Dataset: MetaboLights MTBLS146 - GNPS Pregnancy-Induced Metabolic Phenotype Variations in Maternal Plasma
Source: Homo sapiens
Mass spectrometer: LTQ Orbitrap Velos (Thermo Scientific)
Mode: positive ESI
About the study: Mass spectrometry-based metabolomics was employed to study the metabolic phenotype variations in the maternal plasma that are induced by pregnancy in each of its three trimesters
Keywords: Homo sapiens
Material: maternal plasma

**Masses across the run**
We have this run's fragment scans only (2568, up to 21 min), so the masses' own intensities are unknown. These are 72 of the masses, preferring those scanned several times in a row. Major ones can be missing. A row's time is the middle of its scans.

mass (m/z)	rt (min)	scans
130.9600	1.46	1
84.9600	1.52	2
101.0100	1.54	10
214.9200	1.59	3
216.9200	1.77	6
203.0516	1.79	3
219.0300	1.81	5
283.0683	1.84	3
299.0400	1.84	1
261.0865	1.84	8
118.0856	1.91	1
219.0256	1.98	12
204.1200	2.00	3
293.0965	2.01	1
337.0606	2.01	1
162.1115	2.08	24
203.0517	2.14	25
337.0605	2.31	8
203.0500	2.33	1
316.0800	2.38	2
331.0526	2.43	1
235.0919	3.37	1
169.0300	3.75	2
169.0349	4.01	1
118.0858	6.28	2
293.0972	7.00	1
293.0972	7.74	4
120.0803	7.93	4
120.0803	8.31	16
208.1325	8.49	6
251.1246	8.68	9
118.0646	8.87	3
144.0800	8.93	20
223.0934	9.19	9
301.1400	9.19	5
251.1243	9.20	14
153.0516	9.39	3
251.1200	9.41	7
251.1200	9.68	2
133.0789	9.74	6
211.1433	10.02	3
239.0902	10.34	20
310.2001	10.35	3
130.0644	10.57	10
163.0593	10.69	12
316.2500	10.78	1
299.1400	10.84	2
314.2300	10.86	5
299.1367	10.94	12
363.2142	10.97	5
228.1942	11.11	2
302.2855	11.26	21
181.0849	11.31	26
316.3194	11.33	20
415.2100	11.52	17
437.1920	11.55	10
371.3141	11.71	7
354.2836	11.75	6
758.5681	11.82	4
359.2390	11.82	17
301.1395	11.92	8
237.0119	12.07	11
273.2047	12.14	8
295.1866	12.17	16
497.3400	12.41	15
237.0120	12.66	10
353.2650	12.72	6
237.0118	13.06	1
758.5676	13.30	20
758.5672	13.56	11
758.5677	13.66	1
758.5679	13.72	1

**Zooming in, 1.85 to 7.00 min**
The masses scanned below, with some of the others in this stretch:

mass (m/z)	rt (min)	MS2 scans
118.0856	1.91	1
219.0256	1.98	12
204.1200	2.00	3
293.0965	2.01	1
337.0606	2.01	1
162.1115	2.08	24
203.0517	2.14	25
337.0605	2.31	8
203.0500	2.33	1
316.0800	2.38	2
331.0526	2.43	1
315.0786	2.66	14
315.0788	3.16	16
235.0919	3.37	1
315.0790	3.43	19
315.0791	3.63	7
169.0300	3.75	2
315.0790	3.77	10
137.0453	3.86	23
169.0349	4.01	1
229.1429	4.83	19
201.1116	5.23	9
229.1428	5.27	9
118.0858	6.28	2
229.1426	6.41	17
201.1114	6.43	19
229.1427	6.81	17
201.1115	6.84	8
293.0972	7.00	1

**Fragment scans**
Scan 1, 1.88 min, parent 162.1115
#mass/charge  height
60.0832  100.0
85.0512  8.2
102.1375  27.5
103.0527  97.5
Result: Best ion formula, uncertain: C7H16NO3+. A better scan would help confirm this. Some main peaks are unassigned, so the spectrum may be mixed.

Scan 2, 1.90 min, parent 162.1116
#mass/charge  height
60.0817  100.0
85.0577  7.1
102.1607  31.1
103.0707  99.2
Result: Best ion formula, uncertain: C7H16NO3+. A better scan would help confirm this. Some main peaks are unassigned, so the spectrum may be mixed.

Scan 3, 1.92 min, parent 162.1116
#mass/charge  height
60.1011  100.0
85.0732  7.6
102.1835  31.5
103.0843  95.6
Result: Best ion formula, uncertain: C7H16NO3+. A better scan would help confirm this. Some main peaks are unassigned, so the spectrum may be mixed.

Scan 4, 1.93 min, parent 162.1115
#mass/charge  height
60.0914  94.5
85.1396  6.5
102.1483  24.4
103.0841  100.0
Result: Ion formula C7H16NO3+; adduct and structure open. A better scan would help confirm this. Some main peaks are unassigned, so the spectrum may be mixed.

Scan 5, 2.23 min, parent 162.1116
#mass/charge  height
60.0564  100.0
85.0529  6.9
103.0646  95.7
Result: Best ion formula, uncertain: C7H16NO3+. A better scan would help confirm this.

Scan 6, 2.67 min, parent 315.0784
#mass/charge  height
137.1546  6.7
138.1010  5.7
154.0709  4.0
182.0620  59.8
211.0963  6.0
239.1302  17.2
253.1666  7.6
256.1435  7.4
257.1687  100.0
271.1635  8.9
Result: Ion formula C10H16N2NaO8+; adduct and structure open. A better scan would help confirm this. Some main peaks are unassigned, so the spectrum may be mixed.

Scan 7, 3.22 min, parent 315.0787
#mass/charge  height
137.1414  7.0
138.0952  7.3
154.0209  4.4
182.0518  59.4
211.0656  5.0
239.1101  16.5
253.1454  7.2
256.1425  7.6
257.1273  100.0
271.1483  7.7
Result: Best ion formula, uncertain: C10H16N2NaO8+. A better scan would help confirm this. Some main peaks are unassigned, so the spectrum may be mixed.

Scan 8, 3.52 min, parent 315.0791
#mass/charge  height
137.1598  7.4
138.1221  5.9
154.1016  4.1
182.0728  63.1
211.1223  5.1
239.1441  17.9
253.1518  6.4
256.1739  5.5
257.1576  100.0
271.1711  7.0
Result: Best ion formula, uncertain: C10H16N2NaO8+. A better scan would help confirm this. Some main peaks are unassigned, so the spectrum may be mixed.

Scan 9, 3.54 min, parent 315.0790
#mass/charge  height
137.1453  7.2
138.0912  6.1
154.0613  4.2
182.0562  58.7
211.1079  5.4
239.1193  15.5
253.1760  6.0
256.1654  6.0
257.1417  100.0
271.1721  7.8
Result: Ion formula C10H16N2NaO8+; adduct and structure open. A better scan would help confirm this. Some main peaks are unassigned, so the spectrum may be mixed.

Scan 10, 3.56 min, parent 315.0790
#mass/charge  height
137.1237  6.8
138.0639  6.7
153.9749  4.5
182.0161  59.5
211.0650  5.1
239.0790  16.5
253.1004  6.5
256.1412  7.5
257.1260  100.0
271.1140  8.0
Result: Best ion formula, uncertain: C10H16N2NaO8+. A better scan would help confirm this. Some main peaks are unassigned, so the spectrum may be mixed.

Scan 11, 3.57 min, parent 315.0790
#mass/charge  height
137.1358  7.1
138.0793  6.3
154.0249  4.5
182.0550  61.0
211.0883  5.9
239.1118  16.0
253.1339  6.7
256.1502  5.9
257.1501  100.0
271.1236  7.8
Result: Ion formula C10H16N2NaO8+; adduct and structure open. A better scan would help confirm this. Some main peaks are unassigned, so the spectrum may be mixed.

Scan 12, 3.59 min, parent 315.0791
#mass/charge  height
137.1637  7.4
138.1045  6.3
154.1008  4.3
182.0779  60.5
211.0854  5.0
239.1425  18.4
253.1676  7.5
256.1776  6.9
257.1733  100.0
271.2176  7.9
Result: Ion formula C10H16N2NaO8+; adduct and structure open. A better scan would help confirm this. Some main peaks are unassigned, so the spectrum may be mixed.

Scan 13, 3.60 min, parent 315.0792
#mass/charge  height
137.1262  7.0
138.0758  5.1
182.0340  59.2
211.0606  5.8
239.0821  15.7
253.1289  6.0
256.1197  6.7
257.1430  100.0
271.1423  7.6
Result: Best ion formula, uncertain: C10H16N2NaO8+. A better scan would help confirm this. Some main peaks are unassigned, so the spectrum may be mixed.

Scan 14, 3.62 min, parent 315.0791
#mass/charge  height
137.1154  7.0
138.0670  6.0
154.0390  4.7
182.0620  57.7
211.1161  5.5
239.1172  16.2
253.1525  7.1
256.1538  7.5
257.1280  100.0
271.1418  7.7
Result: Best ion formula, uncertain: C10H16N2NaO8+. A better scan would help confirm this. Some main peaks are unassigned, so the spectrum may be mixed.

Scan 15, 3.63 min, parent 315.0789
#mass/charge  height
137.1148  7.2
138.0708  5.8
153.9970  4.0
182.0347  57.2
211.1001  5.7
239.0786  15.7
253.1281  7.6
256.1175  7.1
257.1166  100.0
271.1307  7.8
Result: Best ion formula, uncertain: C10H16N2NaO8+. A better scan would help confirm this. Some main peaks are unassigned, so the spectrum may be mixed.

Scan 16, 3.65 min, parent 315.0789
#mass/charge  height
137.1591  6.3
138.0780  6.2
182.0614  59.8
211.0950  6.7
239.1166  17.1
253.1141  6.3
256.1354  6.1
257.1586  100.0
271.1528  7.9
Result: Best ion formula, uncertain: C10H16N2NaO8+. A better scan would help confirm this. Some main peaks are unassigned, so the spectrum may be mixed.

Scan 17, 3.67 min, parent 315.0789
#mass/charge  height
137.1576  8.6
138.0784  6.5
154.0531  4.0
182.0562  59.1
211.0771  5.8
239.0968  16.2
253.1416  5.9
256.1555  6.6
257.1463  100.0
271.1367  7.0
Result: Best ion formula, uncertain: C10H16N2NaO8+. A better scan would help confirm this. Some main peaks are unassigned, so the spectrum may be mixed.

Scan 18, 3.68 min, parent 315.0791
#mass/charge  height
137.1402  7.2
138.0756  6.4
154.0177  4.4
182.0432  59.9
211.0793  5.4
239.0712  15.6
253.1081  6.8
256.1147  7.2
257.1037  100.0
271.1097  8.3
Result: Best ion formula, uncertain: C10H16N2NaO8+. Some main peaks are unassigned, so the spectrum may be mixed.

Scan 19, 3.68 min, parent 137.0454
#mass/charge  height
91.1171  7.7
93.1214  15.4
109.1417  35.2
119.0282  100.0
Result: Best ion formula, uncertain: C4H9O5+. A better scan would help confirm this. Some main peaks are unassigned, so the spectrum may be mixed.

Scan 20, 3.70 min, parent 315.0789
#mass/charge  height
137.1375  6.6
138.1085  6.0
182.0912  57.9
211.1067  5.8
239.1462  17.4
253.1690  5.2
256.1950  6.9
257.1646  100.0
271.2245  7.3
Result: Best ion formula, uncertain: C10H16N2NaO8+. A better scan would help confirm this. Some main peaks are unassigned, so the spectrum may be mixed.

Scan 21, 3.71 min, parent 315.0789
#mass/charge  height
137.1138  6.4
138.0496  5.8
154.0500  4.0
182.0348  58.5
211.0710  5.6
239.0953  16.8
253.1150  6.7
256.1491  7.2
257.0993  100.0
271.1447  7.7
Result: Best ion formula, uncertain: C10H16N2NaO8+. A better scan would help confirm this. Some main peaks are unassigned, so the spectrum may be mixed.

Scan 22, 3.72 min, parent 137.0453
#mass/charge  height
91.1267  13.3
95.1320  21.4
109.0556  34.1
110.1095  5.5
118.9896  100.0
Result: Best ion formula, uncertain: C5H5N4O+. A better scan would help confirm this. Some main peaks are unassigned, so the spectrum may be mixed.

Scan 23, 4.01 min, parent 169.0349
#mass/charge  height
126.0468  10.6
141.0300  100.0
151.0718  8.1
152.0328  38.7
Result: Best ion formula, uncertain: C5H5N4O3+. A better scan would help confirm this.

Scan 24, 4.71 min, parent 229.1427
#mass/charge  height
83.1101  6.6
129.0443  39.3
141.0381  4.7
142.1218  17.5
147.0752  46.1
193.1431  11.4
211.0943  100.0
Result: Best ion formula, uncertain: C12H21O4+. A better scan would help confirm this. Some main peaks are unassigned, so the spectrum may be mixed.

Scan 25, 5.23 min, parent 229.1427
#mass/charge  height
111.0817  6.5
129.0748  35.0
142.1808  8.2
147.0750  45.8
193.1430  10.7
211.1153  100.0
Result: Best ion formula, uncertain: C12H21O4+. A better scan would help confirm this. Some main peaks are unassigned, so the spectrum may be mixed.

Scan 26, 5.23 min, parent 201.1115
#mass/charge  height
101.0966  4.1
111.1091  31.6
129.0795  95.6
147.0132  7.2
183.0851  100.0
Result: Best ion formula, uncertain: C10H17O4+. A better scan would help confirm this. Some main peaks are unassigned, so the spectrum may be mixed.

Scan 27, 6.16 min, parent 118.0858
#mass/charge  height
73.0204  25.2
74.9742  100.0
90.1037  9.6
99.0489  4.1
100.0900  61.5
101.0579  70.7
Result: Best ion formula, uncertain: C5H12NO2+. A better scan would help confirm this. Some main peaks are unassigned, so the spectrum may be mixed.

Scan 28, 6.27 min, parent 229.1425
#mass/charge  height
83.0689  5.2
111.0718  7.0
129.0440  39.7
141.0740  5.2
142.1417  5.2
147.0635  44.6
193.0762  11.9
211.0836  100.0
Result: Best ion formula, uncertain: C12H21O4+. A better scan would help confirm this. Some main peaks are unassigned, so the spectrum may be mixed.

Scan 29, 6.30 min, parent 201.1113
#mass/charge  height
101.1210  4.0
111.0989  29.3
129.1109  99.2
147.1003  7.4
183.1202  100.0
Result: Best ion formula, uncertain: C10H17O4+. A better scan would help confirm this. Some main peaks are unassigned, so the spectrum may be mixed.

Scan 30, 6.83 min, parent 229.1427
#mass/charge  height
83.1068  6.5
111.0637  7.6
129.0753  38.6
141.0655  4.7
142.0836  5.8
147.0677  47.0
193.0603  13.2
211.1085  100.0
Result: Ion formula C12H21O4+; adduct and structure open. A better scan would help confirm this. Some main peaks are unassigned, so the spectrum may be mixed.

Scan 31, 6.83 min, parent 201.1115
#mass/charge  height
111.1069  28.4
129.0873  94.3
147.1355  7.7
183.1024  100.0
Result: Best ion formula, uncertain: C10H17O4+. A better scan would help confirm this. Some main peaks are unassigned, so the spectrum may be mixed.

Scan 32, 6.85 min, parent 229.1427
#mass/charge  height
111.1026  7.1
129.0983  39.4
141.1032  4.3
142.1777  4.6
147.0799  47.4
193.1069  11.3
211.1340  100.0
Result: Likely formula C12H20O4 ([M+H]+, ion C12H21O4+).
Annotated peaks:
m/z 211.1340 C12H19O3+ (H2O lost)
m/z 147.0799 C10H11O+

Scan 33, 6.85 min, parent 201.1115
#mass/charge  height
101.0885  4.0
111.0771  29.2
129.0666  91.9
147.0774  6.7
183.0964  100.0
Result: Best ion formula, uncertain: C10H17O4+. A better scan would help confirm this. Some main peaks are unassigned, so the spectrum may be mixed.

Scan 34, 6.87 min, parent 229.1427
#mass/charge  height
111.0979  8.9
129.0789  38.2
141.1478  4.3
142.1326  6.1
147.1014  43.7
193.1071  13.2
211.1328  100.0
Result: Best ion formula, uncertain: C12H21O4+. A better scan would help confirm this.
Annotated peaks:
m/z 211.1328 C12H19O3+ (H2O lost)
m/z 147.1014 C7H15O3+ (C5H6O lost)

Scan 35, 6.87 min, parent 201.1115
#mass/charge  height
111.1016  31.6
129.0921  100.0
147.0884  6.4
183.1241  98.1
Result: Best ion formula, uncertain: C10H17O4+. A better scan would help confirm this.

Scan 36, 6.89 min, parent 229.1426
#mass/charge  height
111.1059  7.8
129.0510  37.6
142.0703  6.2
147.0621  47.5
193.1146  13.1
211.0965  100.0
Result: Ion formula C12H21O4+; adduct and structure open. A better scan would help confirm this. Some main peaks are unassigned, so the spectrum may be mixed.

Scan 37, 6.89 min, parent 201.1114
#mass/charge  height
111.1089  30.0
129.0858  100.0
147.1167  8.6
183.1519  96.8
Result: Best ion formula, uncertain: C10H17O4+. A better scan would help confirm this. Some main peaks are unassigned, so the spectrum may be mixed.

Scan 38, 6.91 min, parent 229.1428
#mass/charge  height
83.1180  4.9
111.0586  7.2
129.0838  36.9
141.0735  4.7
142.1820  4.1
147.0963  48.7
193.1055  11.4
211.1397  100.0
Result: Best ion formula, uncertain: C12H21O4+. A better scan would help confirm this. Some main peaks are unassigned, so the spectrum may be mixed.

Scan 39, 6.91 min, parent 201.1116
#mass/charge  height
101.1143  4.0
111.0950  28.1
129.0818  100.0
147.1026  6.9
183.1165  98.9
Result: Best ion formula, uncertain: C10H17O4+. A better scan would help confirm this. Some main peaks are unassigned, so the spectrum may be mixed.

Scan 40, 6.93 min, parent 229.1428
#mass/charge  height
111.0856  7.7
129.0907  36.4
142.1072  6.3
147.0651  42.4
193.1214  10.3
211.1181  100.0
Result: Best ion formula, uncertain: C12H21O4+. A better scan would help confirm this. Some main peaks are unassigned, so the spectrum may be mixed.

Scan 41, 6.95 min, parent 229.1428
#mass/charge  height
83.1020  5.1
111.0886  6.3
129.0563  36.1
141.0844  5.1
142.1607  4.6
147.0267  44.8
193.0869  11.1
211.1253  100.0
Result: Best ion formula, uncertain: C12H21O4+. A better scan would help confirm this. Some main peaks are unassigned, so the spectrum may be mixed.

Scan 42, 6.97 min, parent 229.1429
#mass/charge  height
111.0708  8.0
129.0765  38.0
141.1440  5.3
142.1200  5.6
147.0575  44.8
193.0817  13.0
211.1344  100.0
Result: Best ion formula, uncertain: C12H21O4+. A better scan would help confirm this.
Annotated peaks:
m/z 211.1344 C12H19O3+ (H2O lost)

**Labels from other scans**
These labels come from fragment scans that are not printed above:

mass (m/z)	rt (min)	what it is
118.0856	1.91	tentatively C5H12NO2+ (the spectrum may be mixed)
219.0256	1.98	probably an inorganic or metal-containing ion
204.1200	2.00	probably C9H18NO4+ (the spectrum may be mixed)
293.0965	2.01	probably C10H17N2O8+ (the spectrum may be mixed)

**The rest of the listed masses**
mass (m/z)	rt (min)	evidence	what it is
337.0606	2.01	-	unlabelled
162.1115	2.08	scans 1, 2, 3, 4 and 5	tentatively C7H16NO3+ (the spectrum may be mixed)
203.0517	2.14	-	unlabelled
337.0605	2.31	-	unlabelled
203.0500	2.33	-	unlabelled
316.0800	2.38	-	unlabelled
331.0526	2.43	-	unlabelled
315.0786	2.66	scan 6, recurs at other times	probably C10H16N2NaO8+ (the spectrum may be mixed) (perhaps background, or a peak's tail)
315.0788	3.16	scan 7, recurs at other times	tentatively C10H16N2NaO8+ (the spectrum may be mixed) (perhaps background, or a peak's tail)
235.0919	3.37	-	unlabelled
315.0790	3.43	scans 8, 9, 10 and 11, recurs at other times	tentatively C10H16N2NaO8+ (the spectrum may be mixed) (perhaps background, or a peak's tail)
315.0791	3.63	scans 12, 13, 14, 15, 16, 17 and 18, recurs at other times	probably C10H16N2NaO8+ (the spectrum may be mixed) (perhaps background, or a peak's tail)
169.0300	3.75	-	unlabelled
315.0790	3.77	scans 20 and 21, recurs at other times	tentatively C10H16N2NaO8+ (the spectrum may be mixed) (perhaps background, or a peak's tail)
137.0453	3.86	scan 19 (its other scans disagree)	tentatively C4H9O5+ (the spectrum may be mixed)
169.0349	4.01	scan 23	tentatively C5H5N4O3+
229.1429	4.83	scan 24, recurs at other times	tentatively C12H21O4+ (the spectrum may be mixed) (perhaps background, or a peak's tail)
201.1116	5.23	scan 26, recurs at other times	tentatively C10H17O4+ (the spectrum may be mixed) (perhaps background, or a peak's tail)
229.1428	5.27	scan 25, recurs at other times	tentatively C12H21O4+ (the spectrum may be mixed) (perhaps background, or a peak's tail)
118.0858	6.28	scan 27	tentatively C5H12NO2+ (the spectrum may be mixed)
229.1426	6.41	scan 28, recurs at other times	tentatively C12H21O4+ (the spectrum may be mixed) (perhaps background, or a peak's tail)
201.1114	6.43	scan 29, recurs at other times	tentatively C10H17O4+ (the spectrum may be mixed) (perhaps background, or a peak's tail)
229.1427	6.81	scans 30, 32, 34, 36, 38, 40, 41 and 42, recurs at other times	probably C12H20O4 [M+H]+ (perhaps background, or a peak's tail)
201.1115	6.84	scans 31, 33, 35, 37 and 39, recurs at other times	tentatively C10H17O4+ (the spectrum may be mixed) (perhaps background, or a peak's tail)
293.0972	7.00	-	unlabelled